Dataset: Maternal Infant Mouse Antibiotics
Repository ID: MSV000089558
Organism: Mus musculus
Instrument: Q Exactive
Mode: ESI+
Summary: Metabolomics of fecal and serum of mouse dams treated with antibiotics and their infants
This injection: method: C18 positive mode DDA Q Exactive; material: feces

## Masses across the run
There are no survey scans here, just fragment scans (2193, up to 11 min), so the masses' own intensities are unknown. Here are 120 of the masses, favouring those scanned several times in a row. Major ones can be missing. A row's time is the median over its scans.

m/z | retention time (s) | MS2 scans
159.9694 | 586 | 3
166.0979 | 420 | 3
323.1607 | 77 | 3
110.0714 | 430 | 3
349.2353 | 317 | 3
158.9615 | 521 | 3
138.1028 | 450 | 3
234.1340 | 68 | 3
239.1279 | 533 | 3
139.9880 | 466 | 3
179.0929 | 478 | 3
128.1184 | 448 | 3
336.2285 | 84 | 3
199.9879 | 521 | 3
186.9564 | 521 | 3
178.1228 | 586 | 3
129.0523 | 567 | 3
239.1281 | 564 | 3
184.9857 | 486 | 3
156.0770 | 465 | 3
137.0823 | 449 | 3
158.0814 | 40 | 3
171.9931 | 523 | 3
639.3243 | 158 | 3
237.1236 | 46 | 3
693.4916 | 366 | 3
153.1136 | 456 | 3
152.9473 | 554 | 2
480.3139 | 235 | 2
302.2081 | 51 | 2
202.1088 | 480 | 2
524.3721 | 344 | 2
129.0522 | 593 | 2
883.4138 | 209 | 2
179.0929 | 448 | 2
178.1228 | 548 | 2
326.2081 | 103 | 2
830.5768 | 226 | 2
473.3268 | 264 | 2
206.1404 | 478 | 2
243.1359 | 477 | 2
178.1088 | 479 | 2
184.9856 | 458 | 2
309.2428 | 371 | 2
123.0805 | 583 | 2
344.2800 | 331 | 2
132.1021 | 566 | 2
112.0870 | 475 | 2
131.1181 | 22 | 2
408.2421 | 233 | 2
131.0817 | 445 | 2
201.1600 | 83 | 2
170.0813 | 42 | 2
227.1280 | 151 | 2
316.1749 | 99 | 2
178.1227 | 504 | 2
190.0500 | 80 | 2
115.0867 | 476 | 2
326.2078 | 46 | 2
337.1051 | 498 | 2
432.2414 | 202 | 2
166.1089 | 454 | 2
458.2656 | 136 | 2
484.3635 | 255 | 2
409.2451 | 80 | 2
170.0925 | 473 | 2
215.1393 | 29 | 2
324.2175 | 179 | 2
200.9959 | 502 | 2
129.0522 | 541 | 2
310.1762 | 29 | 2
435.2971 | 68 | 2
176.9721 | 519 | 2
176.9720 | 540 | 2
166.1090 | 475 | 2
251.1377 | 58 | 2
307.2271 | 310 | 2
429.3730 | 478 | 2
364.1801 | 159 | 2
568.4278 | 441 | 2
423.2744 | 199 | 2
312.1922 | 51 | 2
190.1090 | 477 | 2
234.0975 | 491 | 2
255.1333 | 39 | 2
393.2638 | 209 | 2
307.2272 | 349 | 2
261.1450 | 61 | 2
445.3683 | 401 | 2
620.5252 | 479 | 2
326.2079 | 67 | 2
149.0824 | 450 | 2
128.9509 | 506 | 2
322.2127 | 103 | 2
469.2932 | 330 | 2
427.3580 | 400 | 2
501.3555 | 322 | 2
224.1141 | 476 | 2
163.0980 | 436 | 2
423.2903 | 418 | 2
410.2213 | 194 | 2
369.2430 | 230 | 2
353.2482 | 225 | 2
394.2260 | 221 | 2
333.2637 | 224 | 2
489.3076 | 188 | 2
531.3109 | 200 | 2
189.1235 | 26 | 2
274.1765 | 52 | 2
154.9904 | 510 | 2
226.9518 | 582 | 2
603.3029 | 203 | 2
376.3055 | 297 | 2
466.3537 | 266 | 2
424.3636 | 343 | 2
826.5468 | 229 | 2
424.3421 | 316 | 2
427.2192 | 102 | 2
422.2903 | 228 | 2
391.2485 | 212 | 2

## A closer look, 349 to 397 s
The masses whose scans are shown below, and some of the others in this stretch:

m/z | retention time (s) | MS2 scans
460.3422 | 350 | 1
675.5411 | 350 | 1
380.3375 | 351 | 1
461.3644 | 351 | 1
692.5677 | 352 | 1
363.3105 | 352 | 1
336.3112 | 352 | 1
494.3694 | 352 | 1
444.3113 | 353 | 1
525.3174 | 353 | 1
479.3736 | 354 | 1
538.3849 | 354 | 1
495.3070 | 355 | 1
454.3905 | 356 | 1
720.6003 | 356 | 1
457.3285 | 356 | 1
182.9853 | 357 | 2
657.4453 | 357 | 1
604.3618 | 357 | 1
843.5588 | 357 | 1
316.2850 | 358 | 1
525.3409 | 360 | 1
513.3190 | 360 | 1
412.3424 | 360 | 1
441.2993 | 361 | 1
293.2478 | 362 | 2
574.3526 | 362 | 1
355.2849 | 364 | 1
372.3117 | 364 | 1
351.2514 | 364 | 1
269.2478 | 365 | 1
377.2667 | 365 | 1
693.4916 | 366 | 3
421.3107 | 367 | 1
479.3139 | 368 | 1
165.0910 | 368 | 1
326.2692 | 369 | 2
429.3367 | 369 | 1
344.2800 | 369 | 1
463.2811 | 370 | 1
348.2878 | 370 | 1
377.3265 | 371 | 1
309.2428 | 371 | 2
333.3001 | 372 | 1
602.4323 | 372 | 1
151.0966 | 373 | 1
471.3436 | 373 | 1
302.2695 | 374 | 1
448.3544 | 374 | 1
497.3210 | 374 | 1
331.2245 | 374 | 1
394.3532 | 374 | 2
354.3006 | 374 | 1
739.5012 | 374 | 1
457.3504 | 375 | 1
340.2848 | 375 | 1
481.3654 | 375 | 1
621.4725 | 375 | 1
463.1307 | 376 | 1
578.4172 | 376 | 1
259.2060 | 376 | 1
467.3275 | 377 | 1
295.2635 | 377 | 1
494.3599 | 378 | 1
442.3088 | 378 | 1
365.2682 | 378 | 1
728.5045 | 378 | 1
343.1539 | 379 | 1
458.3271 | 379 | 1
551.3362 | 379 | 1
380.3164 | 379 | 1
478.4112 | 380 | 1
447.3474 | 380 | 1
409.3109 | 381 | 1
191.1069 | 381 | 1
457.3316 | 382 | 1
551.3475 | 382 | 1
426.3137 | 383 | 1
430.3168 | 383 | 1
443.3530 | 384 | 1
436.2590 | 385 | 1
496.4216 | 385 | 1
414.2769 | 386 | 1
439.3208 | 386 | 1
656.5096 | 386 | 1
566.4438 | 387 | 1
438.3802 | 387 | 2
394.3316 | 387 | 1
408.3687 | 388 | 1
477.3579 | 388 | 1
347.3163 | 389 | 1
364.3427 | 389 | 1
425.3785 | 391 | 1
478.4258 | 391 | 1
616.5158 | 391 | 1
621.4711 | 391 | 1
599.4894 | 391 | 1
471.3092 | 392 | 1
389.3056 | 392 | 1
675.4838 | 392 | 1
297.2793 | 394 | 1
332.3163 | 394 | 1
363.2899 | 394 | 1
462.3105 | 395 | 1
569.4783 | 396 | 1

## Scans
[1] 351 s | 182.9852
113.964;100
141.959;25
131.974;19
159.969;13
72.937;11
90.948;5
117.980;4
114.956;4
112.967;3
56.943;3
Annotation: Likely inorganic or metal-containing ion. (p = 0.80)

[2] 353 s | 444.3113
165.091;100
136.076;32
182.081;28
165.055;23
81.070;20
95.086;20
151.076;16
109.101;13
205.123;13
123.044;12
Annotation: Level 3: C27H41NO4 | [M+H]+ | FA 18:2 amide of tyrosine or isomer.
Annotated peaks:
m/z 81.070 C6H9+
m/z 95.086 C7H11+
m/z 109.101 C8H13+
m/z 123.044 C7H7O2+
m/z 136.076 C8H10NO+
m/z 165.055 C9H9O3+
m/z 165.091 C10H13O2+
m/z 182.081 C9H12NO3+
m/z 205.123 C13H17O2+

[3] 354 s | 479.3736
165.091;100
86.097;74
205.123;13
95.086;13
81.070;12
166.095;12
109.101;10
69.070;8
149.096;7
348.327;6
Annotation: Fragments with one fitting formula: 165.091 C10H13O2+, 149.096 C10H13O+, 109.101 C8H13+, 95.086 C7H11+, 86.097 C5H12N+, 81.070 C6H9+, 69.070 C5H9+. Possible markers: 86.097 (leucine or isoleucine immonium).

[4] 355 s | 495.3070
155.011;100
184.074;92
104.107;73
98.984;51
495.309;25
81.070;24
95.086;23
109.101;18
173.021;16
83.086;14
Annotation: Fragments with one fitting formula: 109.101 C8H13+, 104.107 C5H14NO+, 95.086 C7H11+, 83.086 C6H11+, 81.070 C6H9+. Possible markers: 104.107 (choline).

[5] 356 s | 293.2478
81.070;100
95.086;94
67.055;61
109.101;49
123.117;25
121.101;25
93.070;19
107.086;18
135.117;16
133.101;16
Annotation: A weak lead: FA 18:3 methyl ester, C19H32O2, [M+H]+. (p = 0.83).
Annotated peaks:
m/z 67.055 C5H7+
m/z 81.070 C6H9+
m/z 93.070 C7H9+
m/z 95.086 C7H11+
m/z 107.086 C8H11+
m/z 109.101 C8H13+
m/z 123.117 C9H15+
m/z 133.101 C10H13+
m/z 135.117 C10H15+

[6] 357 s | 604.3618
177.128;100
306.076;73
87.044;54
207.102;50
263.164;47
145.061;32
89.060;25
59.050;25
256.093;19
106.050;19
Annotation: Fragments with one fitting formula: 145.061 C5H9N2O3+, 106.050 C3H8NO3+, 89.060 C4H9O2+, 87.044 C4H7O2+, 59.050 C3H7O+. Possible markers: 89.060 (polyethylene glycol unit).

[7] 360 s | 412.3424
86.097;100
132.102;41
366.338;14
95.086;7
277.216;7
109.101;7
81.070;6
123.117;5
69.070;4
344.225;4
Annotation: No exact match. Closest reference: FA 18:1 amide of leucine ([M+H]+ 396.3472), shifted by +15.9949 (+O). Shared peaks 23, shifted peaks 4. So [M+H]+ of C24H45NO4. Most simply an extra oxygen (hydroxylated or oxidized form), position undetermined. Treat the relationship as a lead only.
Annotated peaks:
m/z 81.070 C6H9+
m/z 86.097 C5H12N+
m/z 95.086 C7H11+
m/z 109.101 C8H13+
m/z 123.117 C9H15+
m/z 132.102 C6H14NO2+
m/z 366.338 C23H44NO2+ loss of CH2O2

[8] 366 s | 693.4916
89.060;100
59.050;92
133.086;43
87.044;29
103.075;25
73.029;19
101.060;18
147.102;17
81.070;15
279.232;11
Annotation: Fragments with one fitting formula: 147.102 C7H15O3+, 133.086 C6H13O3+, 103.075 C5H11O2+, 101.060 C5H9O2+, 89.060 C4H9O2+, 87.044 C4H7O2+, 81.070 C6H9+, 73.029 C3H5O2+, 59.050 C3H7O+. Possible markers: 133.086 (polyethylene glycol unit), 89.060 (polyethylene glycol unit). Formula candidates: C38H70NaO9+ 0.13.

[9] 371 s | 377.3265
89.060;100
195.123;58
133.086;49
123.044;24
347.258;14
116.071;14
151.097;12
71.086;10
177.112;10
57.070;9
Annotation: [M+H]+ of C21H44O5; a weak lead is 2-[2-[2-(2-tridecoxyethoxy)ethoxy]ethoxy]ethanol, CCCCCCCCCCCCCOCCOCCOCCOCCO or something close to it. (p = 0.57).
Annotated peaks:
m/z 57.070 C4H9+
m/z 71.086 C5H11+
m/z 151.097 C6H15O4+
m/z 195.123 C8H19O5+

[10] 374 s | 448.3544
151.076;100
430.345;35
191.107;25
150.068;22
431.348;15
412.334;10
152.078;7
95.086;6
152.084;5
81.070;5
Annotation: Neutral losses: H2O to 430.345, 2 H2O to 412.334. Fragments with one fitting formula: 151.076 C9H11O2+, 95.086 C7H11+. Formula candidates: C26H46N3O3+ 0.47; C24H51NO4P+ 0.12.

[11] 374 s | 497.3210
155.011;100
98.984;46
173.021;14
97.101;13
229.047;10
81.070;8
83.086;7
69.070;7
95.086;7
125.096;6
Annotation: Fragments with one fitting formula: 125.096 C8H13O+, 97.101 C7H13+, 95.086 C7H11+, 83.086 C6H11+, 81.070 C6H9+, 69.070 C5H9+.

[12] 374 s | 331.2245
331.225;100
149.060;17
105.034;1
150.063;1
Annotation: Best ion formula, uncertain: C19H32NaO3+. Another ion of the same compound would help confirm this. (p = 0.82).
Annotated peaks:
m/z 105.034 C7H5O+
m/z 149.060 C9H9O2+
m/z 331.225 C19H32NaO3+ (precursor)

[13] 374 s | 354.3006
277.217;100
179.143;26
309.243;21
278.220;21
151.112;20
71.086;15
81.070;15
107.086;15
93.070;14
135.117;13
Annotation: Ion C21H40NO3+, likely [M+NH4]+ of C21H36O3; structure open. (p = 0.71).
Annotated peaks:
m/z 71.086 C5H11+
m/z 81.070 C6H9+
m/z 93.070 C7H9+
m/z 107.086 C8H11+
m/z 135.117 C10H15+
m/z 151.112 C10H15O+
m/z 179.143 C12H19O+
m/z 277.217 C18H29O2+
m/z 309.243 C19H33O3+ loss of C2H7N
Chance of each structure for C21H36O3 [M+NH4]+:
0.07 CCCCCc1ccc(CCCCCCCCCCCC(=O)O)o1 (in silico)
0.07 propan-2-yl 9-(5-pentylfuran-2-yl)nonanoate, CCCCCc1ccc(CCCCCCCCC(=O)OC(C)C)o1
0.86 something else

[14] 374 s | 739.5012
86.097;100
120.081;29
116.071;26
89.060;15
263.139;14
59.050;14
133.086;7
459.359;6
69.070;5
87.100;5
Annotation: Ion C42H67N4O7+, likely [M+H]+ of C42H66N4O7; structure open. This scan alone may not settle the call. (p = 0.86).
Annotated peaks:
m/z 59.050 C3H7O+
m/z 69.070 C5H9+
m/z 86.097 C5H12N+
m/z 116.071 C5H10NO2+
m/z 120.081 C8H10N+
m/z 263.139 C14H19N2O3+
m/z 459.359 C28H47N2O3+
Chance of each structure for C42H66N4O7 [M+H]+:
0.15 CCCCCC=CCC=CCCCCCCCC(=O)NC(C(=O)NC(C(=O)NC(Cc1ccccc1)C(=O)N1CCCC1C(=O)O)C(C)CC)C(C)O (in silico)
0.85 something else

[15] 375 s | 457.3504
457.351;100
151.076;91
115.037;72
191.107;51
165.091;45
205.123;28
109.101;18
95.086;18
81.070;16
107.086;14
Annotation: Fragments with one fitting formula: 165.091 C10H13O2+, 151.076 C9H11O2+, 109.101 C8H13+, 107.086 C8H11+, 95.086 C7H11+, 81.070 C6H9+.

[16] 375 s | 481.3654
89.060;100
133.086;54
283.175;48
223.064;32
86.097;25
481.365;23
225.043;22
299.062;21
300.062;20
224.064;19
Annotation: Fragments with one fitting formula: 133.086 C6H13O3+, 89.060 C4H9O2+, 86.097 C5H12N+. Possible markers: 133.086 (polyethylene glycol unit), 89.060 (polyethylene glycol unit), 86.097 (leucine or isoleucine immonium).

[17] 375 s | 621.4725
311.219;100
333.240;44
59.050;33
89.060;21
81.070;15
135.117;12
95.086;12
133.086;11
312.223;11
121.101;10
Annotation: Best ion formula, uncertain: C35H66NaO7+. Another ion of the same compound would help confirm this. (p = 0.54).
Annotated peaks:
m/z 59.050 C3H7O+
m/z 81.070 C6H9+
m/z 95.086 C7H11+
m/z 135.117 C10H15+
m/z 311.219 C16H32NaO4+
m/z 333.240 C19H34NaO3+

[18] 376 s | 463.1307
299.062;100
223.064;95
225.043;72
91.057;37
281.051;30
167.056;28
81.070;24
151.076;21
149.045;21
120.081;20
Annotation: Fragments with one fitting formula: 151.076 C9H11O2+, 120.081 C8H10N+, 81.070 C6H9+. Possible markers: 120.081 (phenylalanine immonium).

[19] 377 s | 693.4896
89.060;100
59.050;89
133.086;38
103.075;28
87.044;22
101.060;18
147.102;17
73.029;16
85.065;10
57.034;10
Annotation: Fragments with one fitting formula: 147.102 C7H15O3+, 133.086 C6H13O3+, 103.075 C5H11O2+, 101.060 C5H9O2+, 89.060 C4H9O2+, 87.044 C4H7O2+, 85.065 C5H9O+, 73.029 C3H5O2+, 59.050 C3H7O+, 57.034 C3H5O+. Possible markers: 133.086 (polyethylene glycol unit), 89.060 (polyethylene glycol unit). Formula candidates: C35H69N2O11+ 0.13.

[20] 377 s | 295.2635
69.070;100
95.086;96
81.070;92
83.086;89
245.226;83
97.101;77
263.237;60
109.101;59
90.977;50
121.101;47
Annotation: A weak lead: FA 18:1;O methyl ester, C19H36O3, [M+H-H2O]+. (p = 0.66).
Annotated peaks:
m/z 69.070 C5H9+
m/z 81.070 C6H9+
m/z 83.086 C6H11+
m/z 95.086 C7H11+
m/z 97.101 C7H13+
m/z 109.101 C8H13+
m/z 245.226 C18H29+
m/z 263.237 C18H31O+ loss of CH4O

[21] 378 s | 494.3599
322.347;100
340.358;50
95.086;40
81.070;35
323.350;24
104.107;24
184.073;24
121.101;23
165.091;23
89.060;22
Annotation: Probably LPE O-20:1, C25H52NO6P, as [M+H]+. (p = 0.75).
Annotated peaks:
m/z 81.070 C6H9+
m/z 95.086 C7H11+
m/z 104.107 C5H14NO+
m/z 165.091 C10H13O2+
m/z 184.073 C5H15NO4P+
m/z 322.347 C22H44N+
m/z 340.358 C22H46NO+

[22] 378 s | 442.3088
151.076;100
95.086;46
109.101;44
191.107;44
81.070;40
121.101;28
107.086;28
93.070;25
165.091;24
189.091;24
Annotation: Fragments with one fitting formula: 165.091 C10H13O2+, 151.076 C9H11O2+, 109.101 C8H13+, 107.086 C8H11+, 95.086 C7H11+, 93.070 C7H9+, 81.070 C6H9+. Formula candidates: C24H45NO4P+ 0.32.

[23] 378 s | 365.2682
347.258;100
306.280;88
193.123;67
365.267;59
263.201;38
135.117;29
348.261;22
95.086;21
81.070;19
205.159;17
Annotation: Neutral losses: H2O to 347.258. Fragments with one fitting formula: 135.117 C10H15+, 95.086 C7H11+, 81.070 C6H9+.

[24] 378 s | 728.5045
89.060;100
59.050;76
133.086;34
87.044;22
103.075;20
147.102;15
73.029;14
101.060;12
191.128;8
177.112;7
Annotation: Fragments with one fitting formula: 147.102 C7H15O3+, 133.086 C6H13O3+, 103.075 C5H11O2+, 101.060 C5H9O2+, 89.060 C4H9O2+, 87.044 C4H7O2+, 73.029 C3H5O2+, 59.050 C3H7O+. Possible markers: 133.086 (polyethylene glycol unit), 89.060 (polyethylene glycol unit).

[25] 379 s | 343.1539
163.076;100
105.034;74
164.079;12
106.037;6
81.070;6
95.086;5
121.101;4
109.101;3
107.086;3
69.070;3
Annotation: Tentatively Di(propylene glycol) dibenzoate, CC(COCC(C)OC(=O)c1ccccc1)OC(=O)c1ccccc1 (C20H22O5, [M+H]+). (p = 0.59).
Annotated peaks:
m/z 81.070 C6H9+
m/z 95.086 C7H11+
m/z 105.034 C7H5O+
m/z 163.076 C10H11O2+
Chance of each structure for C20H22O5 [M+H]+:
0.59 Di(propylene glycol) dibenzoate, CC(COCC(C)OC(=O)c1ccccc1)OC(=O)c1ccccc1
0.11 2-(2-benzoyloxypropoxy)propyl benzoate, CC(COC(=O)c1ccccc1)OCC(C)OC(=O)c1ccccc1
0.10 3-(3-benzoyloxypropoxy)propyl benzoate, O=C(OCCCOCCCOC(=O)c1ccccc1)c1ccccc1
0.09 2-(1-benzoyloxypropan-2-yloxy)propyl benzoate, CC(COC(=O)c1ccccc1)OC(C)COC(=O)c1ccccc1
0.11 something else

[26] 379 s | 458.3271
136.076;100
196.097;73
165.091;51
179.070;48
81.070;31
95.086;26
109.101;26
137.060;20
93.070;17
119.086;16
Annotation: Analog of FA 18:2 amide of tyrosine; mass difference +14.0157, +CH2. 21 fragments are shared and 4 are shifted. That gives C28H43NO4 ([M+H]+). The scaffold is a hypothesis.
Annotated peaks:
m/z 81.070 C6H9+
m/z 93.070 C7H9+
m/z 95.086 C7H11+
m/z 109.101 C8H13+
m/z 119.086 C9H11+
m/z 136.076 C8H10NO+
m/z 137.060 C8H9O2+
m/z 165.091 C10H13O2+
m/z 179.070 C10H11O3+
m/z 196.097 C10H14NO3+

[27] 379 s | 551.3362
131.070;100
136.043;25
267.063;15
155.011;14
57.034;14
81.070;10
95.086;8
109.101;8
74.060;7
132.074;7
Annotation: Best ion formula, uncertain: C27H52O9P+.
Annotated peaks:
m/z 57.034 C3H5O+
m/z 81.070 C6H9+
m/z 95.086 C7H11+
m/z 109.101 C8H13+
m/z 131.070 C6H11O3+
m/z 155.011 C3H8O5P+
m/z 267.063 C9H16O7P+

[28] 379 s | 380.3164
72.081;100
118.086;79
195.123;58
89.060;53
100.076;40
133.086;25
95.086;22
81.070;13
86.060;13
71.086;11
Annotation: Ion C23H42NO3+, likely [M+H]+ of C23H41NO3; structure open. (p = 0.94). Class: Carboxylic acids and derivatives.
Annotated peaks:
m/z 71.086 C5H11+
m/z 72.081 C4H10N+
m/z 81.070 C6H9+
m/z 86.060 C4H8NO+
m/z 95.086 C7H11+
m/z 100.076 C5H10NO+
m/z 118.086 C5H12NO2+

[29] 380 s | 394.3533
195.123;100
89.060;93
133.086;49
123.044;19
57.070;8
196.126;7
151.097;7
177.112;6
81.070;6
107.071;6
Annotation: Appears at about the same time as scan 9, and the two masses fit one molecule, C21H44O5, as [M+H]+ there and [M+NH4]+ here. That would make the ion C21H48NO5+.
Annotated peaks:
m/z 57.070 C4H9+
m/z 81.070 C6H9+
m/z 107.071 C4H11O3+
m/z 151.097 C6H15O4+
m/z 195.123 C8H19O5+
Chance of each structure for C21H44O5 [M+NH4]+:
0.12 2-[2-[2-(2-tridecoxyethoxy)ethoxy]ethoxy]ethanol, CCCCCCCCCCCCCOCCOCCOCCOCCO
0.06 2-[2-[2-(2-tridecan-7-yloxyethoxy)ethoxy]ethoxy]ethanol, CCCCCCC(CCCCCC)OCCOCCOCCOCCO
0.04 CCCCCCCCCCCC(C)OCCOCCOCCOCCO (in silico)
0.78 something else

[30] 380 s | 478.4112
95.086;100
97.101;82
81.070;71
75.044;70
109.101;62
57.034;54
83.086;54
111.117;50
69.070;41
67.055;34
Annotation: Ion C26H56NO6+, likely [M+NH4]+ of C26H52O6; structure open. Another ion of the same compound would help confirm this. (p = 0.70).
Annotated peaks:
m/z 57.034 C3H5O+
m/z 67.055 C5H7+
m/z 69.070 C5H9+
m/z 75.044 C3H7O2+
m/z 81.070 C6H9+
m/z 83.086 C6H11+
m/z 95.086 C7H11+
m/z 97.101 C7H13+
m/z 109.101 C8H13+
m/z 111.117 C8H15+

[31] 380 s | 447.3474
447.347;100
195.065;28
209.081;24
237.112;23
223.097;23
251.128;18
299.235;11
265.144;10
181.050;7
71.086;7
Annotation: Composition C28H47O4+; not identified further. This scan alone may not settle the call. (p = 0.91).
Annotated peaks:
m/z 71.086 C5H11+
m/z 181.050 C9H9O4+
m/z 195.065 C10H11O4+
m/z 209.081 C11H13O4+
m/z 223.097 C12H15O4+
m/z 237.112 C13H17O4+
m/z 251.128 C14H19O4+
m/z 265.144 C15H21O4+
m/z 447.347 C28H47O4+ (precursor)

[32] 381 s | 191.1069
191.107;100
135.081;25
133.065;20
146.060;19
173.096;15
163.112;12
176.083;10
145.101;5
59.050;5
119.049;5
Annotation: Ion C12H15O2+, likely [M+H]+ of C12H14O2; structure open. (p = 0.81).
Annotated peaks:
m/z 59.050 C3H7O+
m/z 119.049 C8H7O+ loss of C4H8O
m/z 133.065 C9H9O+ loss of C3H6O
m/z 135.081 C9H11O+ loss of C3H4O
m/z 145.101 C11H13+ loss of CH2O2
m/z 163.112 C11H15O+ loss of CO
m/z 173.096 C12H13O+ loss of H2O
m/z 176.083 C11H12O2+•
m/z 191.107 C12H15O2+ (precursor)

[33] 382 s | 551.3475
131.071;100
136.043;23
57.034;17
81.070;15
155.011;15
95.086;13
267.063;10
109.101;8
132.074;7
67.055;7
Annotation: Fragments with one fitting formula: 131.071 C6H11O3+, 109.101 C8H13+, 95.086 C7H11+, 81.070 C6H9+, 67.055 C5H7+, 57.034 C3H5O+.

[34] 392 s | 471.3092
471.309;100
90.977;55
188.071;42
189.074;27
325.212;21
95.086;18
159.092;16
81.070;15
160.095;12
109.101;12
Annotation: Fragments with one fitting formula: 159.092 C10H11N2+, 109.101 C8H13+, 95.086 C7H11+, 81.070 C6H9+. Possible markers: 159.092 (tryptophan immonium).

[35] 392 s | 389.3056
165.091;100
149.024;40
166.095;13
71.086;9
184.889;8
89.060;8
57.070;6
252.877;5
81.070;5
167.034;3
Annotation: Ion C25H41O3+, likely [M+H]+ of C25H40O3; structure open. (p = 0.87). Class: Benzopyrans.
Annotated peaks:
m/z 57.070 C4H9+
m/z 71.086 C5H11+
m/z 81.070 C6H9+
m/z 149.024 C8H5O3+
m/z 165.091 C10H13O2+
Chance of each structure for C25H40O3 [M+H]+:
0.45 CC(=O)C(C)CCCC(C)CCCC1(C)CCc2c(C)c(O)c(C)c(C)c2O1
0.04 CCCCCCCCCCC1(C)CCc2c(C)c(OC(C)=O)c(C)c(C)c2O1
0.03 Cc1c(C)c2c(c(C)c1O)CCC(C)(CCCC(C)CCCC(C)CC=O)O2 (in silico)
0.48 something else

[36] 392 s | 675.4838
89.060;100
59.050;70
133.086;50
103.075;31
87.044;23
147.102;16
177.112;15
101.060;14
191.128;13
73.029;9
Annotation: Formula candidates: C40H67O8+ 0.84. The first would be C40H66O8 as [M+H]+. Assuming C40H67O8+: peaks explained: 191.128 C9H19O4+, 147.102 C7H15O3+, 103.075 C5H11O2+, 101.060 C5H9O2+, 87.044 C4H7O2+, 73.029 C3H5O2+, 59.050 C3H7O+.

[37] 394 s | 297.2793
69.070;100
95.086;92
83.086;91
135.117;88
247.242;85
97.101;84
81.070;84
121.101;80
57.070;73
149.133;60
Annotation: A weak lead: FA 18:1 methyl ester, C19H36O2, [M+H]+. (p = 0.65).
Annotated peaks:
m/z 57.070 C4H9+
m/z 69.070 C5H9+
m/z 81.070 C6H9+
m/z 83.086 C6H11+
m/z 95.086 C7H11+
m/z 97.101 C7H13+
m/z 135.117 C10H15+
m/z 149.133 C11H17+
m/z 247.242 C18H31+

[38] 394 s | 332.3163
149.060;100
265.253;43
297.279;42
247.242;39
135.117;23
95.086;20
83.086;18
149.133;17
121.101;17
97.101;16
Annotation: Composition C19H42NO3+; not identified further. (p = 0.98). Class: Fatty Acyls.
Annotated peaks:
m/z 83.086 C6H11+
m/z 95.086 C7H11+
m/z 97.101 C7H13+
m/z 135.117 C10H15+
m/z 149.133 C11H17+
m/z 247.242 C18H31+
m/z 265.253 C18H33O+
m/z 297.279 C19H37O2+ loss of H2O + NH3

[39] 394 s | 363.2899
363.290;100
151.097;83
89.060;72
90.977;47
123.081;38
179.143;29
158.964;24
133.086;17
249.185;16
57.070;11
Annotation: Composition C23H39O3+; not identified further. This scan alone may not settle the call. (p = 0.91).
Annotated peaks:
m/z 57.070 C4H9+
m/z 123.081 C8H11O+
m/z 179.143 C12H19O+
m/z 249.185 C16H25O2+
m/z 363.290 C23H39O3+ (precursor)
Chance of each structure for C23H38O3 [M+H]+:
0.15 methyl 11-(3,4-dimethyl-5-pentylfuran-2-yl)undec-10-enoate, CCCCCc1oc(C=CCCCCCCCCC(=O)OC)c(C)c1C
0.85 something else

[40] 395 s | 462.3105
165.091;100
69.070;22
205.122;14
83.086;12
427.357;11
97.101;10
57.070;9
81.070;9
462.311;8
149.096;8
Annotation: Fragments with one fitting formula: 165.091 C10H13O2+, 149.096 C10H13O+, 97.101 C7H13+, 83.086 C6H11+, 81.070 C6H9+, 69.070 C5H9+, 57.070 C4H9+.

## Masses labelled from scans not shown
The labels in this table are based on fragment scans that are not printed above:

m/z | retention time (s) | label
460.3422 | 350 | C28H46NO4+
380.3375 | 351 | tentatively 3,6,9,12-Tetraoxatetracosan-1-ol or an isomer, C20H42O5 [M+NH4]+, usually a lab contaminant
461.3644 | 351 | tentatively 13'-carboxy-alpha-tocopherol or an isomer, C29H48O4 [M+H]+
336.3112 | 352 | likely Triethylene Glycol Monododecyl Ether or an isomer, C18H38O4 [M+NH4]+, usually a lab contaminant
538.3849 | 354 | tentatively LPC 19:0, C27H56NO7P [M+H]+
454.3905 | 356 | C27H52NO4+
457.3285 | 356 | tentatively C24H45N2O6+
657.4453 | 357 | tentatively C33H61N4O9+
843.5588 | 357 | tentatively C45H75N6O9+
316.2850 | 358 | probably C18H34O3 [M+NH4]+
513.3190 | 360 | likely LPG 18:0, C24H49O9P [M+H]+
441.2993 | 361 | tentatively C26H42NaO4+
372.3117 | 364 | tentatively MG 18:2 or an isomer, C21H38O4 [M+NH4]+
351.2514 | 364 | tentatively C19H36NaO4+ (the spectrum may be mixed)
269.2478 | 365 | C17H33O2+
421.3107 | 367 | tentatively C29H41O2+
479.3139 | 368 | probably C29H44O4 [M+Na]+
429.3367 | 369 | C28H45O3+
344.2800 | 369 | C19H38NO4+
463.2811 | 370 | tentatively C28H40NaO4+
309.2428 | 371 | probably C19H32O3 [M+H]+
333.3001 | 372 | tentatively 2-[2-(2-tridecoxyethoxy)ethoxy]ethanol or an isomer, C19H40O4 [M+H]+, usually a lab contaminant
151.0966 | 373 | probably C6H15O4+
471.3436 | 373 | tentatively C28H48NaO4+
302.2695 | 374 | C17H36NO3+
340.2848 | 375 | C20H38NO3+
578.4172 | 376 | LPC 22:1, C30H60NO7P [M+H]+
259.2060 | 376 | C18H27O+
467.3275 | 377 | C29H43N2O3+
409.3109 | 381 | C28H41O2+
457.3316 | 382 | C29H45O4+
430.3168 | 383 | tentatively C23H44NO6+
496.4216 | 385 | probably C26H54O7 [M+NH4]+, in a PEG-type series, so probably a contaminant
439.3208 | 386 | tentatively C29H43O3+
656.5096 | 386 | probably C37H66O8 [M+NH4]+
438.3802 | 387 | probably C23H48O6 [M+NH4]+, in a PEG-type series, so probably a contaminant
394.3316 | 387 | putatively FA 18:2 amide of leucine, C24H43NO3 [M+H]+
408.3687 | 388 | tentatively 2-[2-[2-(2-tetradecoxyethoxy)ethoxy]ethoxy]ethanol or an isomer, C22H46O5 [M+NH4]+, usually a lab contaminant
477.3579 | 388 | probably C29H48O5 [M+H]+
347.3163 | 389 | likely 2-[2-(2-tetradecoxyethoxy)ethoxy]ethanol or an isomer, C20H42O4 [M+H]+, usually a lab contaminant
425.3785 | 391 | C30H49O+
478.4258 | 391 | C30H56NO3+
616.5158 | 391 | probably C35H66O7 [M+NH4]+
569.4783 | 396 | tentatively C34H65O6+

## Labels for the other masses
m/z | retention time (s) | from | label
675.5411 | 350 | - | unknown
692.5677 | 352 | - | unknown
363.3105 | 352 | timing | probably [M+H]+ of the molecule that gives 380.3375 (tentatively 3,6,9,12-Tetraoxatetracosan-1-ol or an isomer), usually a lab contaminant
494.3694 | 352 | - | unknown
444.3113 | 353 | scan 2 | tentatively FA 18:2 amide of tyrosine or an isomer, C27H41NO4 [M+H]+
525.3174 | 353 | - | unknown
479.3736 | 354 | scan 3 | unknown
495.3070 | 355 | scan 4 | unknown
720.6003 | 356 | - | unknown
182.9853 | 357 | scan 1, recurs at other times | probably an inorganic or metal-containing ion (perhaps background, or a peak's tail)
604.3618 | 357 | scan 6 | unknown
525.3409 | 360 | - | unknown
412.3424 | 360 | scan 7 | probably C24H45NO4 [M+H]+
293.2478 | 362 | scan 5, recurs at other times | tentatively FA 18:3 methyl ester, C19H32O2 [M+H]+ (perhaps background, or a peak's tail)
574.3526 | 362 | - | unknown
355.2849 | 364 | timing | probably [M+H]+ of the molecule that gives 372.3117 (tentatively MG 18:2 or an isomer)
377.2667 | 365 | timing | probably [M+Na]+ of the molecule that gives 372.3117 (tentatively MG 18:2 or an isomer)
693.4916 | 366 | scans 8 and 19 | unknown
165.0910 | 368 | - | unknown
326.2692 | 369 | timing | probably [M+NH4]+ of the molecule that gives 309.2428 (C19H32O3)
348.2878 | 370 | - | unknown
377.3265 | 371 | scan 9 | tentatively 2-[2-[2-(2-tridecoxyethoxy)ethoxy]ethoxy]ethanol or an isomer, C21H44O5 [M+H]+, usually a lab contaminant
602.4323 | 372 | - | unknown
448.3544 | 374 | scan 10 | unknown
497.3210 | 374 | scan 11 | unknown
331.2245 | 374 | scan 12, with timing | probably [M+Na]+ of the molecule that gives 309.2428 (C19H32O3)
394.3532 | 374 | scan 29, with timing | probably [M+NH4]+ of the molecule that gives 377.3265 (C21H44O5), usually a lab contaminant
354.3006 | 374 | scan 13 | probably C21H36O3 [M+NH4]+
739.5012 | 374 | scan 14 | probably C42H66N4O7 [M+H]+
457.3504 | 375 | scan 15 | unknown
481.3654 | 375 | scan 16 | unknown
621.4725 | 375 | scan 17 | tentatively C35H66NaO7+
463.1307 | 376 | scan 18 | unknown
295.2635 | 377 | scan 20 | tentatively FA 18:1;O methyl ester, C19H36O3 [M+H-H2O]+
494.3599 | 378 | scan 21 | likely LPE O-20:1, C25H52NO6P [M+H]+
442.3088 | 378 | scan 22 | unknown
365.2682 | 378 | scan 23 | unknown
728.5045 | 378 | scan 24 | unknown
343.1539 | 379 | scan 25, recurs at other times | tentatively Di(propylene glycol) dibenzoate, C20H22O5 [M+H]+, usually a lab contaminant (perhaps background, or a peak's tail)
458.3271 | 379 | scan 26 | probably C28H43NO4 [M+H]+
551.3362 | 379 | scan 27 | tentatively C27H52O9P+
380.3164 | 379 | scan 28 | probably C23H41NO3 [M+H]+
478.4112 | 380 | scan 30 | probably C26H52O6 [M+NH4]+
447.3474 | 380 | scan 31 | probably C28H47O4+
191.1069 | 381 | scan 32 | probably C12H14O2 [M+H]+
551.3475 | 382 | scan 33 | unknown
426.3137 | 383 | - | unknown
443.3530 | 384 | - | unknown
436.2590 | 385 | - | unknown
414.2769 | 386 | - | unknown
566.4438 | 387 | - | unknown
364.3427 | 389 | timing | probably [M+NH4]+ of the molecule that gives 347.3163 (likely 2-[2-(2-tetradecoxyethoxy)ethoxy]ethanol or an isomer), usually a lab contaminant
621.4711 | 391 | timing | probably [M+Na]+ of the molecule that gives 616.5158 (C35H66O7)
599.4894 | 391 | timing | probably [M+H]+ of the molecule that gives 616.5158 (C35H66O7)
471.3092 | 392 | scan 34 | unknown
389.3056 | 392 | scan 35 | probably C25H40O3 [M+H]+
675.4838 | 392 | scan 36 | unknown
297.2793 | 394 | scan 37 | tentatively FA 18:1 methyl ester, C19H36O2 [M+H]+
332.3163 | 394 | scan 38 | C19H42NO3+
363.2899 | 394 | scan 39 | probably C23H39O3+
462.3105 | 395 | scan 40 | unknown

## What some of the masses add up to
- At 351 s, 2 masses probably come from one molecule, tentatively 3,6,9,12-Tetraoxatetracosan-1-ol or an isomer (C20H42O5), usually a lab contaminant: 380.3375 [M+NH4]+ and 363.3105 [M+H]+.
- At 364 s, 3 masses probably come from one molecule, tentatively MG 18:2 or an isomer (C21H38O4): 372.3117 [M+NH4]+, 355.2849 [M+H]+ and 377.2667 [M+Na]+.
- At 371 s, 2 masses probably come from one molecule, tentatively 2-[2-[2-(2-tridecoxyethoxy)ethoxy]ethoxy]ethanol or an isomer (C21H44O5), usually a lab contaminant: 377.3265 [M+H]+ and 394.3532 [M+NH4]+.
- At 371 s, 3 masses probably come from one molecule, C19H32O3: 309.2428 [M+H]+, 331.2245 [M+Na]+ and 326.2692 [M+NH4]+.
- At 389 s, 2 masses probably come from one molecule, likely 2-[2-(2-tetradecoxyethoxy)ethoxy]ethanol or an isomer (C20H42O4), usually a lab contaminant: 347.3163 [M+H]+ and 364.3427 [M+NH4]+.
- At 391 s, 3 masses probably come from one molecule, C35H66O7: 616.5158 [M+NH4]+, 599.4894 [M+H]+ and 621.4711 [M+Na]+.